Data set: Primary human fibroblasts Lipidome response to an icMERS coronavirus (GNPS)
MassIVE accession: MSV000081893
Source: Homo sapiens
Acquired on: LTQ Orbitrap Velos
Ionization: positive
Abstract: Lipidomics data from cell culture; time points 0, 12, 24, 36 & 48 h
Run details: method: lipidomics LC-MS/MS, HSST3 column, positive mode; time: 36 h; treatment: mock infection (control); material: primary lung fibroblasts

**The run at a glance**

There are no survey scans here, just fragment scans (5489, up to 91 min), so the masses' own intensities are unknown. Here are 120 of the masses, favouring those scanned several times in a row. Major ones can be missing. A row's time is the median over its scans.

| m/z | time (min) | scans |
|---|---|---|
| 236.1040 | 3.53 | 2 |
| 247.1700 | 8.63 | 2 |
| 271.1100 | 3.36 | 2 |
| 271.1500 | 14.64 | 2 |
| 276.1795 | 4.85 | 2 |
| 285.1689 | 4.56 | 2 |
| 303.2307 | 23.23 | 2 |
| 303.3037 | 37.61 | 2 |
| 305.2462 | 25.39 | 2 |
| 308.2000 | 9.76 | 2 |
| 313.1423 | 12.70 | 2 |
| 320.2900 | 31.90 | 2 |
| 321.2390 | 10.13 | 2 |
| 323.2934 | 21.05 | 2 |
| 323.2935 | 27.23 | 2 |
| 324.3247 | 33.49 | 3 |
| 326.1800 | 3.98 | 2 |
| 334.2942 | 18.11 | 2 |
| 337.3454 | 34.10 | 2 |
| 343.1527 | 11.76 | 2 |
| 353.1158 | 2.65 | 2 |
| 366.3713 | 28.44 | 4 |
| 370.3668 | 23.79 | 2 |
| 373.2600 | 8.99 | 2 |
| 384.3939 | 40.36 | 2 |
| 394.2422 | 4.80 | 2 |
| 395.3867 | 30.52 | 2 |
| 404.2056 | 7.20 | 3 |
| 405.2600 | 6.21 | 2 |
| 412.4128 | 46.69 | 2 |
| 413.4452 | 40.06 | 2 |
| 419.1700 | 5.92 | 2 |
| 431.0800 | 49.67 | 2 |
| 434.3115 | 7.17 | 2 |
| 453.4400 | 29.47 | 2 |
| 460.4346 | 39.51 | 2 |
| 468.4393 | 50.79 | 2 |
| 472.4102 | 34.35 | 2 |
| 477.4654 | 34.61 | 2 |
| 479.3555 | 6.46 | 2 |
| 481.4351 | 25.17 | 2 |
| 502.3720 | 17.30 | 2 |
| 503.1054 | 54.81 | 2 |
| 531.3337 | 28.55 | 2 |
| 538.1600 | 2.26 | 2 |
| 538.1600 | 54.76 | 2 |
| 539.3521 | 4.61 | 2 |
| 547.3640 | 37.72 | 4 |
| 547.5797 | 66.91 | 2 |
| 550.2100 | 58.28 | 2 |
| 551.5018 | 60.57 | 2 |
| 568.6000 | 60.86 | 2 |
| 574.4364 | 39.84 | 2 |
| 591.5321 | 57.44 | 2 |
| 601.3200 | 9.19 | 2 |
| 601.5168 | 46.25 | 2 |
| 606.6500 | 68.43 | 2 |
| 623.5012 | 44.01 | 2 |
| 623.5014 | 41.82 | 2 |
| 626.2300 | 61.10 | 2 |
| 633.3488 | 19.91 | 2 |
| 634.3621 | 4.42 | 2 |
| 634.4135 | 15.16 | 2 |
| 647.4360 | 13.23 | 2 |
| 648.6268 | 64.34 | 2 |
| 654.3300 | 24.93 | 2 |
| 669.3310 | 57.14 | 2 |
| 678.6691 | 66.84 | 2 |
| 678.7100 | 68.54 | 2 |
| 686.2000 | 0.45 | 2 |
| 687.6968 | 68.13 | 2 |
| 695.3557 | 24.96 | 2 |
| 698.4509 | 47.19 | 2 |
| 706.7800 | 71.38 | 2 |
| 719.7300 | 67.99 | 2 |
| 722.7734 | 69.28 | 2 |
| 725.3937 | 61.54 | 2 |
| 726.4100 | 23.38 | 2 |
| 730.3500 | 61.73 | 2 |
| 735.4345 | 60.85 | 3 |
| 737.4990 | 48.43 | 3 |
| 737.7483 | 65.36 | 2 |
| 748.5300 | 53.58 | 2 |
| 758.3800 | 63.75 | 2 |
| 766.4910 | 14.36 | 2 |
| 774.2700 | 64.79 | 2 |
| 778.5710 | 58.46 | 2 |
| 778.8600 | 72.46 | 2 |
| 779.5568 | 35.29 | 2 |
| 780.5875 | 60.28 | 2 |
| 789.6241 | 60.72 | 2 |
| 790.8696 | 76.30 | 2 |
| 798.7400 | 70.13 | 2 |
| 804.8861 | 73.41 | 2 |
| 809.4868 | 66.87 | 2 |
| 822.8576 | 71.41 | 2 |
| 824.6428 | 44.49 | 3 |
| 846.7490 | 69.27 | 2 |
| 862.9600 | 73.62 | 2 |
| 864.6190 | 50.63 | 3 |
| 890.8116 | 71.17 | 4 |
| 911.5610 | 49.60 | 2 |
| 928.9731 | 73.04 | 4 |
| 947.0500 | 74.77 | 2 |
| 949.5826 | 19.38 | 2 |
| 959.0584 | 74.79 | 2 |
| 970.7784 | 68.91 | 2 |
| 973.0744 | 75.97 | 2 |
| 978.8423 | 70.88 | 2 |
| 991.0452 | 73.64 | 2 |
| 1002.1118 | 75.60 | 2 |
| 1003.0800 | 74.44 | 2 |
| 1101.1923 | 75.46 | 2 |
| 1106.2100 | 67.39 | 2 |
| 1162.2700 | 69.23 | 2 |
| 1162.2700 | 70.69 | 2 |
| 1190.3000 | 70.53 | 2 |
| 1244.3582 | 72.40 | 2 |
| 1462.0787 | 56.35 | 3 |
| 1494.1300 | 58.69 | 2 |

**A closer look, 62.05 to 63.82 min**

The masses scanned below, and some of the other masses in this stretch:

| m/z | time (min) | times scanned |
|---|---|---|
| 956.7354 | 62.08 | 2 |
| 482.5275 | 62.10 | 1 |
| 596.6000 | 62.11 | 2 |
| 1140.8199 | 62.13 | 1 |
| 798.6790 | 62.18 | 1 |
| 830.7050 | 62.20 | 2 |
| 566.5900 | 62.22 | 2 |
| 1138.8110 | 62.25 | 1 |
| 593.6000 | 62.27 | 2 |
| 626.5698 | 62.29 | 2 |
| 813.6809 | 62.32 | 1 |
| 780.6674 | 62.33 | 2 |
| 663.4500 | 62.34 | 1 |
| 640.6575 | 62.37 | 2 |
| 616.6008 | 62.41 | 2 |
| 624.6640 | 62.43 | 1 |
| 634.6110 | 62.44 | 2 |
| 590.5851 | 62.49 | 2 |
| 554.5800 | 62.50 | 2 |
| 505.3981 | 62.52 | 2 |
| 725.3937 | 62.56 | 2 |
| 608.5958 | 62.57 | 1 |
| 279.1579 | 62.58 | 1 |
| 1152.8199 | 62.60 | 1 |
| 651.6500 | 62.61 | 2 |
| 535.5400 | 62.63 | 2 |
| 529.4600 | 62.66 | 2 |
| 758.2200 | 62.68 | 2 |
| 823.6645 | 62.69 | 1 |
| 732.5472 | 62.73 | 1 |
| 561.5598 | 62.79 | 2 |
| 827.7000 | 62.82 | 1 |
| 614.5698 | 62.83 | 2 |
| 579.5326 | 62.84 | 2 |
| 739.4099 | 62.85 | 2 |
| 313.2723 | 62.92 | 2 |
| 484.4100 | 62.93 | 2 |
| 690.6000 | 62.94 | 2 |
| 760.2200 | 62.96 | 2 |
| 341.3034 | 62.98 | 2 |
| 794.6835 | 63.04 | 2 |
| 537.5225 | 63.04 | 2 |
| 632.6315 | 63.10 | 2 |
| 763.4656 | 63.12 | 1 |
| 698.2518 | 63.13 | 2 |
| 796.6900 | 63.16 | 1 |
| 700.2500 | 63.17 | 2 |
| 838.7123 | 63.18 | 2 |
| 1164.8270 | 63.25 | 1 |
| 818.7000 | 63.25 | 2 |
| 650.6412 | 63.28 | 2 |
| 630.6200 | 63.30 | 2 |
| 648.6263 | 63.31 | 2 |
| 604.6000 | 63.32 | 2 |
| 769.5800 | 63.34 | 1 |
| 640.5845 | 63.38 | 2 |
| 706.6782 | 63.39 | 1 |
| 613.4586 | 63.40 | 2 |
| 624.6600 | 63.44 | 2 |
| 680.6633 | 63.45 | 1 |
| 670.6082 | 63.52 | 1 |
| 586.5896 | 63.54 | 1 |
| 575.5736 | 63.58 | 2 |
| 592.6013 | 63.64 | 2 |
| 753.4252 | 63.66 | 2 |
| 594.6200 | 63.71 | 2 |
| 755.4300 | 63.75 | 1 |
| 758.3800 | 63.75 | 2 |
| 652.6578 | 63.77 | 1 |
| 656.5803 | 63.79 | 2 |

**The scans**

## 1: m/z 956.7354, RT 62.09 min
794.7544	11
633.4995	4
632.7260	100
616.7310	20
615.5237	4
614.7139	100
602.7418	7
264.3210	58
Composition C54H102NO12+; not identified further. A better scan would help confirm this.

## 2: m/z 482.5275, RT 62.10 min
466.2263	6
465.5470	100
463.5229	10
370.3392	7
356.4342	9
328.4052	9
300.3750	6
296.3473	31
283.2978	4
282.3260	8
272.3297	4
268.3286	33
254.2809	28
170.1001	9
Composition C32H68NO+; not identified further. A better scan would help confirm this. Some main peaks are unassigned, so the spectrum may be mixed.

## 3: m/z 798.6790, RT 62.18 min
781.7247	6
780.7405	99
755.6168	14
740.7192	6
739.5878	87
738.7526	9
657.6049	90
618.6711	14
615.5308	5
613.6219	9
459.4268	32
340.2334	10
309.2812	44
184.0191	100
Composition C47H92NO8+; not identified further. A better scan would help confirm this. Some main peaks are unassigned, so the spectrum may be mixed.

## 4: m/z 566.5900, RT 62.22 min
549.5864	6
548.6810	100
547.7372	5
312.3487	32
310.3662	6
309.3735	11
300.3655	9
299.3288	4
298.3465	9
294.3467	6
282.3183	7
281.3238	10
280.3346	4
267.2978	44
Likely inorganic or metal-containing ion. A better scan would help confirm this.

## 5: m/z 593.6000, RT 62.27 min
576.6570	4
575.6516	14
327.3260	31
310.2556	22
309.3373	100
Best ion formula, uncertain: C38H77N2O2+. A better scan would help confirm this.
Ranked candidates for C38H76N2O2 [M+H]+: 0.35 CCCCCCCCCCCCCCCCCC(=O)NCCNC(=O)CCCCCCCCCCCCCCCCC; 0.65 not listed
Peak assignments: 327.3260 C21H43O2+

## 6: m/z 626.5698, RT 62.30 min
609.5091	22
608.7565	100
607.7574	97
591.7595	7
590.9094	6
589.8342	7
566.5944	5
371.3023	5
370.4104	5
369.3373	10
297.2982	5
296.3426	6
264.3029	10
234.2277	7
Best ion formula, uncertain: C38H76NO5+.

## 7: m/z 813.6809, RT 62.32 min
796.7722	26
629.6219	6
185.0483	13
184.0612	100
Best ion formula, uncertain: C47H94N2O6P+.
Peak assignments: 629.6219 C43H81O2+ (C4H13N2O4P lost)

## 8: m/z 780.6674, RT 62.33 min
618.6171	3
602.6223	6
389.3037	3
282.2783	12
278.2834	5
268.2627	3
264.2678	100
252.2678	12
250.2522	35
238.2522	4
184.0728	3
Ion C47H90NO7+, likely [M+H-H2O]+ of C47H91NO8; structure open. Likely class: Sphingolipids.
Peak assignments: 250.2522 C17H32N+; 252.2678 C17H34N+; 264.2678 C18H34N+; 278.2834 C19H36N+; 282.2783 C18H36NO+; 602.6223 C41H80NO+ (C6H10O6 lost)

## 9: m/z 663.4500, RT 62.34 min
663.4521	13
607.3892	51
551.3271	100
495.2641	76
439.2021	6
[M+H]+ of C42H63O4P; probably Tris(2,4-di-tert-butylphenyl)phosphate, CC(C)(C)c1ccc(OP(=O)(Oc2ccc(C(C)(C)C)cc2C(C)(C)C)Oc2ccc(C(C)(C)C)cc2C(C)(C)C)c(C(C)(C)C)c1 or a near isomer. Likely class: Organic phosphoric acids and derivatives.
Ranked candidates for C42H63O4P [M+H]+: 0.40 Tris(2,4-di-tert-butylphenyl)phosphate, CC(C)(C)c1ccc(OP(=O)(Oc2ccc(C(C)(C)C)cc2C(C)(C)C)Oc2ccc(C(C)(C)C)cc2C(C)(C)C)c(C(C)(C)C)c1; 0.04 tris(3,5-ditert-butylphenyl) phosphate, CC(C)(C)c1cc(OP(=O)(Oc2cc(C(C)(C)C)cc(C(C)(C)C)c2)Oc2cc(C(C)(C)C)cc(C(C)(C)C)c2)cc(C(C)(C)C)c1; 0.56 not listed
Peak assignments: 439.2021 C26H32O4P+; 495.2641 C30H40O4P+ (C12H24 lost); 551.3271 C34H48O4P+ (C8H16 lost); 607.3892 C38H56O4P+ (C4H8 lost); 663.4521 C42H64O4P+ (precursor)

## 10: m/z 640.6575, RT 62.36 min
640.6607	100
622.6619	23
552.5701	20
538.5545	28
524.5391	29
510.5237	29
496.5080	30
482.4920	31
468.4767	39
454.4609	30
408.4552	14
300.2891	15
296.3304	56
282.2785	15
Tentative formulas, best first: C41H86NO3+, score 0.29. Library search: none.

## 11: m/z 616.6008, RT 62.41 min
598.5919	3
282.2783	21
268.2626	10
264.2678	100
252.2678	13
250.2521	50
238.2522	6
Cer 41:2;O2, C41H79NO3, [M+H-H2O]+; ceramide by its class-specific fragments. Only the total of carbons and double bonds is known.
Peak assignments: 238.2522 C16H32N+; 250.2521 C17H32N+; 252.2678 C17H34N+; 264.2678 C18H34N+; 268.2626 C17H34NO+; 282.2783 C18H36NO+

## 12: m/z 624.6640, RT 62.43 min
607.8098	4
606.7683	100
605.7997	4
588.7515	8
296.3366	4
Likely inorganic or metal-containing ion.

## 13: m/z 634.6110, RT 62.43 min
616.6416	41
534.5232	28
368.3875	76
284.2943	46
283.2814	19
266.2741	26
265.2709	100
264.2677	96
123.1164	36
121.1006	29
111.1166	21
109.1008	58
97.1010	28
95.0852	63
Appears at about the same time as scan 11, and together they fit one molecule, C41H79NO3, as [M+H-H2O]+ there and [M+H]+ here. Level 3: Cer 18:1;O2/23:1 | C41H79NO3 | [M+H]+.
Peak assignments: 95.0852 C7H11+; 97.1010 C7H13+; 109.1008 C8H13+; 111.1166 C8H15+; 121.1006 C9H13+; 123.1164 C9H15+; 264.2677 C18H34N+; 284.2943 C18H38NO+; 368.3875 C24H50NO+; 534.5232 C35H68NO2+ (C6H12O lost)

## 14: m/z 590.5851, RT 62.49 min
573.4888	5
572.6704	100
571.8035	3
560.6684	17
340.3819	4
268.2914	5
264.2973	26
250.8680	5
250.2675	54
Composition C39H76NO2+; not identified further. A better scan would help confirm this. Some main peaks are unassigned, so the spectrum may be mixed.

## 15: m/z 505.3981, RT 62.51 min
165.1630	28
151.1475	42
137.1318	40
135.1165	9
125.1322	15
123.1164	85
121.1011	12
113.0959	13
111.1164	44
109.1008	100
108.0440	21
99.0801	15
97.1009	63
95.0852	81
Tentative formulas, best first: C30H53N2O4+, score 0.65. The first would be C30H52N2O4 as [M+H]+. Under C30H53N2O4+: fragments: 165.1630 C12H21+, 151.1475 C11H19+, 137.1318 C10H17+, 135.1165 C10H15+, 125.1322 C9H17+, 123.1164 C9H15+, 121.1011 C9H13+, 113.0959 C7H13O+, 111.1164 C8H15+, 109.1008 C8H13+, 108.0440 C6H6NO+, 99.0801 C6H11O+, 97.1009 C7H13+, 95.0852 C7H11+. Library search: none.

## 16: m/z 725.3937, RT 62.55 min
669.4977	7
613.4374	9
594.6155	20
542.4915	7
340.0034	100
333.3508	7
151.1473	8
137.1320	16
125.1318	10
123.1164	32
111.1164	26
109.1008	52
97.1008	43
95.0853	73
Small ions: 151.1473 C11H19+, 137.1320 C10H17+, 125.1318 C9H17+, 123.1164 C9H15+, 111.1164 C8H15+, 109.1008 C8H13+, 97.1008 C7H13+, 95.0853 C7H11+. Formula: undetermined. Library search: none.

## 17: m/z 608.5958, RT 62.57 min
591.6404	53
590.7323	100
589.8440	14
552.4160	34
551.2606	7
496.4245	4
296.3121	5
Best ion formula, uncertain: C39H78NO3+. A better scan would help confirm this.

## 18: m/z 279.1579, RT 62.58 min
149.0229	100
Tentatively Dibutyl phthalate, CCCCOC(=O)c1ccccc1C(=O)OCCCC or a related isomer (C16H22O4, [M+H]+). Likely class: Benzene and substituted derivatives.
Peak assignments: 149.0229 C8H5O3+ (C8H18O lost)

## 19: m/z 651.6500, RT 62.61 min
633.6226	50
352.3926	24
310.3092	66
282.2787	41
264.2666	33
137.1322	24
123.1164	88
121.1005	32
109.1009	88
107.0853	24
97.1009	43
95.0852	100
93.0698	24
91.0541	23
Likely inorganic or metal-containing ion. A better scan would help confirm this.

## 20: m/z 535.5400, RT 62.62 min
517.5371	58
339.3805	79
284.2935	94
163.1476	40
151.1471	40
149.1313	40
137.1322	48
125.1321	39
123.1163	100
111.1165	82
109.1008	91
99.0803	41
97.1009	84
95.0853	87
Small ions: 163.1476 C12H19+, 151.1471 C11H19+, 149.1313 C11H17+, 137.1322 C10H17+, 125.1321 C9H17+, 123.1163 C9H15+, 111.1165 C8H15+, 109.1008 C8H13+, 97.1009 C7H13+, 95.0853 C7H11+. Formula: undetermined. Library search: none.

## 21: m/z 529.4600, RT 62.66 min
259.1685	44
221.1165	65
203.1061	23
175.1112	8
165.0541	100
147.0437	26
Composition C35H61O3+; not identified further. Likely class: Fatty Acyls.
Peak assignments: 147.0437 C9H7O2+; 165.0541 C9H9O3+; 175.1112 C12H15O+; 203.1061 C13H15O2+; 221.1165 C13H17O3+; 259.1685 C17H23O2+

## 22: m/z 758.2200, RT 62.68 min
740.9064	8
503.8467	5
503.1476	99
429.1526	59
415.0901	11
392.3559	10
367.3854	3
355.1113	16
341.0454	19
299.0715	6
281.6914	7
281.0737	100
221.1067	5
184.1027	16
Likely siloxane background ion. A better scan would help confirm this.

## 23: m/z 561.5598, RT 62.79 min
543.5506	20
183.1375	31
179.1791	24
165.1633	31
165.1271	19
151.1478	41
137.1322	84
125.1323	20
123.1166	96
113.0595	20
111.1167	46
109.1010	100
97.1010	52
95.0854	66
Best ion formula, uncertain: C38H73O2+.
Peak assignments: 95.0854 C7H11+; 97.1010 C7H13+; 109.1010 C8H13+; 111.1167 C8H15+; 113.0595 C6H9O2+; 123.1166 C9H15+; 125.1323 C9H17+; 137.1322 C10H17+; 151.1478 C11H19+; 165.1271 C11H17O+; 165.1633 C12H21+; 179.1791 C13H23+; 183.1375 C11H19O2+; 543.5506 C38H71O+ (H2O lost)

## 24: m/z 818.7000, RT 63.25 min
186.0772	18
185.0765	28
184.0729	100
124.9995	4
Level 3: PC O-39:0 | C47H96NO7P | [M+H]+. Sum composition; the individual chains are not resolved.
Peak assignments: 184.0729 C5H15NO4P+

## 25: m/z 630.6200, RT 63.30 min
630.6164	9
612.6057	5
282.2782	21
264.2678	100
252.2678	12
Composition C42H80NO2+; not identified further. Likely class: Sphingolipids.
Peak assignments: 252.2678 C17H34N+; 264.2678 C18H34N+; 282.2782 C18H36NO+; 612.6057 C42H78NO+ (H2O lost); 630.6164 C42H80NO2+ (precursor)

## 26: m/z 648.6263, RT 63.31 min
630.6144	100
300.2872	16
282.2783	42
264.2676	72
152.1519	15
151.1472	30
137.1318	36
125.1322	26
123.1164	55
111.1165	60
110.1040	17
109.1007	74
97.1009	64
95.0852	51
Level 3: Cer 18:1;O2/24:1 | C42H81NO3 | [M+H]+.
Peak assignments: 95.0852 C7H11+; 97.1009 C7H13+; 109.1007 C8H13+; 111.1165 C8H15+; 123.1164 C9H15+; 125.1322 C9H17+; 137.1318 C10H17+; 151.1472 C11H19+; 264.2676 C18H34N+; 282.2783 C18H36NO+; 300.2872 C18H38NO2+; 630.6144 C42H80NO2+ (H2O lost)

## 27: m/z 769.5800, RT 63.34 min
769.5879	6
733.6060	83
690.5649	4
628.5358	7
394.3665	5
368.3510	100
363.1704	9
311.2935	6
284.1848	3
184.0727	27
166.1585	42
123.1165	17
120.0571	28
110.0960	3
Neutral losses: HCl to 733.6060. Small ions: 166.1585 C11H20N+, 123.1165 C9H15+. Formula: undetermined. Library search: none.

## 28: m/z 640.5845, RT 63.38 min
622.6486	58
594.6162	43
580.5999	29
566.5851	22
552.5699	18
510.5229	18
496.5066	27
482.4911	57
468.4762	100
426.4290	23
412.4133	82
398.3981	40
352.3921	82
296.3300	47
Composition C39H78NO5+; not identified further. Likely class: Glycerolipids.
Peak assignments: 296.3300 C20H42N+; 352.3921 C24H50N+; 398.3981 C25H52NO2+; 412.4133 C26H54NO2+; 426.4290 C27H56NO2+; 468.4762 C30H62NO2+ (C9H16O3 lost); 482.4911 C31H64NO2+ (C8H14O3 lost); 496.5066 C32H66NO2+ (C7H12O3 lost); 510.5229 C33H68NO2+ (C6H10O3 lost); 552.5699 C36H74NO2+ (C3H4O3 lost); 566.5851 C37H76NO2+ (C2H2O3 lost)

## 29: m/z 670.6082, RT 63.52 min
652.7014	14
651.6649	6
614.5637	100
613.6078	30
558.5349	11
Best ion formula, uncertain: C42H81NNaO3+. Another ion of the same compound would help confirm this.

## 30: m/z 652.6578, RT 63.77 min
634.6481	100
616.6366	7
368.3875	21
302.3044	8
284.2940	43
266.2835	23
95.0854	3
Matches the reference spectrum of Cer 42:0;O2: C42H85NO3, ion [M+H]+. Class: ceramide.
Peak assignments: 95.0854 C7H11+; 266.2835 C18H36N+; 284.2940 C18H38NO+; 302.3044 C18H40NO2+; 368.3875 C24H50NO+; 616.6366 C42H82NO+ (2 H2O lost); 634.6481 C42H84NO2+ (H2O lost)

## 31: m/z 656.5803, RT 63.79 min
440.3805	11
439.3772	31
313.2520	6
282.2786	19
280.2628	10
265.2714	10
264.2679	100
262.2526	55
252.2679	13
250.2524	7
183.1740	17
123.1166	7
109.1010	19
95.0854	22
Composition C39H78NO6+; not identified further. Likely class: Glycerolipids.
Peak assignments: 95.0854 C7H11+; 109.1010 C8H13+; 123.1166 C9H15+; 183.1740 C12H23O+; 250.2524 C17H32N+; 252.2679 C17H34N+; 262.2526 C18H32N+; 264.2679 C18H34N+; 280.2628 C18H34NO+; 282.2786 C18H36NO+; 313.2520 C22H33O+; 439.3772 C27H51O4+

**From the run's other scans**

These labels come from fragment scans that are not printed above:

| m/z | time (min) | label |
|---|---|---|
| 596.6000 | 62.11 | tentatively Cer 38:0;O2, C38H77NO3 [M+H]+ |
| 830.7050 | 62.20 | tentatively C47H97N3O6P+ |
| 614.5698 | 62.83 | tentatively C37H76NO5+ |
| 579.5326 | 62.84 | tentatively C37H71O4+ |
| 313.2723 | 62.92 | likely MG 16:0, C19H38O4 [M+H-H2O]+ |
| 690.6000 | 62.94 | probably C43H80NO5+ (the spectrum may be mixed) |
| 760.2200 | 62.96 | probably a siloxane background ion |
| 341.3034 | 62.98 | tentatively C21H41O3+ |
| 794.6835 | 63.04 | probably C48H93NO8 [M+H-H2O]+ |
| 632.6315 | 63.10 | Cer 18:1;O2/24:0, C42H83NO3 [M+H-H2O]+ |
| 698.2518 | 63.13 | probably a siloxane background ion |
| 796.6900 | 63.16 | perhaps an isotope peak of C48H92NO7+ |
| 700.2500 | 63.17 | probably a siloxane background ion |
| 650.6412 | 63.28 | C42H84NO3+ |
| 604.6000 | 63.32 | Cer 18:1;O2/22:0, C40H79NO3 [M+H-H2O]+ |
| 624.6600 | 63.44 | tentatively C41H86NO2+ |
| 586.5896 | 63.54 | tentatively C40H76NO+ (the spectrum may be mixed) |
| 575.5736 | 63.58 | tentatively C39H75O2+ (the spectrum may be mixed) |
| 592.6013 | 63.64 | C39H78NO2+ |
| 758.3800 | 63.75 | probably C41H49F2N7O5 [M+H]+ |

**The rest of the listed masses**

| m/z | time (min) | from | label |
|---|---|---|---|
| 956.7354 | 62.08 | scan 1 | probably C54H102NO12+ |
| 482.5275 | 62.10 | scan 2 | probably C32H68NO+ (the spectrum may be mixed) |
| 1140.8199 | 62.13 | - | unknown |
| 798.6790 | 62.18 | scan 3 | probably C47H92NO8+ (the spectrum may be mixed) |
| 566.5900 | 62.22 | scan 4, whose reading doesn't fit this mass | unknown |
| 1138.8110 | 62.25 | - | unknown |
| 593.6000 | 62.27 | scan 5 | tentatively C38H77N2O2+ |
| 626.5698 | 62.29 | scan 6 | tentatively C38H76NO5+ |
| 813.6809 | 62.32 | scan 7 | tentatively C47H94N2O6P+ |
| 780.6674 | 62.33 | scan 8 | probably C47H91NO8 [M+H-H2O]+ |
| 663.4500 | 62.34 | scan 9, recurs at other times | likely Tris(2,4-di-tert-butylphenyl)phosphate or an isomer, C42H63O4P [M+H]+, usually a lab contaminant (perhaps background, or a peak's tail) |
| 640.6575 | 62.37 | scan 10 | unknown |
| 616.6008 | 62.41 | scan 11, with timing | probably [M+H-H2O]+ of the molecule that gives 634.6110 (Cer 18:1;O2/23:1) |
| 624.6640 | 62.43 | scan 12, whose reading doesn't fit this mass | unknown |
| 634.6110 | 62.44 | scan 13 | Cer 18:1;O2/23:1, C41H79NO3 [M+H]+ |
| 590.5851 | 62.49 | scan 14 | probably C39H76NO2+ (the spectrum may be mixed) |
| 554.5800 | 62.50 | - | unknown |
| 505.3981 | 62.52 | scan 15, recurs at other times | unknown (perhaps background, or a peak's tail) |
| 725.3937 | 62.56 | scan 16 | unknown |
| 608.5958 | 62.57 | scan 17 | tentatively C39H78NO3+ |
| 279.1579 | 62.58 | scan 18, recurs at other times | tentatively Dibutyl phthalate or an isomer, C16H22O4 [M+H]+, usually a lab contaminant (perhaps background, or a peak's tail) |
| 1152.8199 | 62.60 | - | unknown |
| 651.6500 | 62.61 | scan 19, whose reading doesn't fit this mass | unknown |
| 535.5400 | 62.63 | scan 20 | unknown |
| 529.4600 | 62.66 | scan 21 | C35H61O3+ |
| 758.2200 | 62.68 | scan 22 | probably a siloxane background ion |
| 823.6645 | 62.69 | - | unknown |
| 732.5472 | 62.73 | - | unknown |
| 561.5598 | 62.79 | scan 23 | tentatively C38H73O2+ |
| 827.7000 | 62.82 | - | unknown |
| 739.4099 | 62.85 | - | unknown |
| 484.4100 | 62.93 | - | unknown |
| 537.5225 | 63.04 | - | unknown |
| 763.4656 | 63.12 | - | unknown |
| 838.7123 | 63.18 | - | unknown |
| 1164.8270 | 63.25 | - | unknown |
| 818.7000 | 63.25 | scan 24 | PC O-39:0, C47H96NO7P [M+H]+ |
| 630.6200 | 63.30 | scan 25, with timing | probably [M+H-H2O]+ of the molecule that gives 648.6263 (Cer 18:1;O2/24:1) |
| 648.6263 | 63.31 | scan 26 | Cer 18:1;O2/24:1, C42H81NO3 [M+H]+ |
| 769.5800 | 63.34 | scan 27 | unknown |
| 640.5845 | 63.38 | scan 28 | C39H78NO5+ |
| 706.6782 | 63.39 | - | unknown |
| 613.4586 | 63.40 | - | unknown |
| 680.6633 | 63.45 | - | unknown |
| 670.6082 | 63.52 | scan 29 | tentatively C42H81NNaO3+ |
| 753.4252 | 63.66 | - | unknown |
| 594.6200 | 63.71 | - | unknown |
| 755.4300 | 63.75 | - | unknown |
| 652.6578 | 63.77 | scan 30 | putatively Cer 42:0;O2, C42H85NO3 [M+H]+ |
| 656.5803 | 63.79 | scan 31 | C39H78NO6+ |

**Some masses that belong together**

- At 62.44 min, 2 masses probably come from one molecule, Cer 18:1;O2/23:1 (C41H79NO3): 634.6110 [M+H]+ and 616.6008 [M+H-H2O]+.
- At 63.31 min, 2 masses probably come from one molecule, Cer 18:1;O2/24:1 (C42H81NO3): 648.6263 [M+H]+ and 630.6200 [M+H-H2O]+.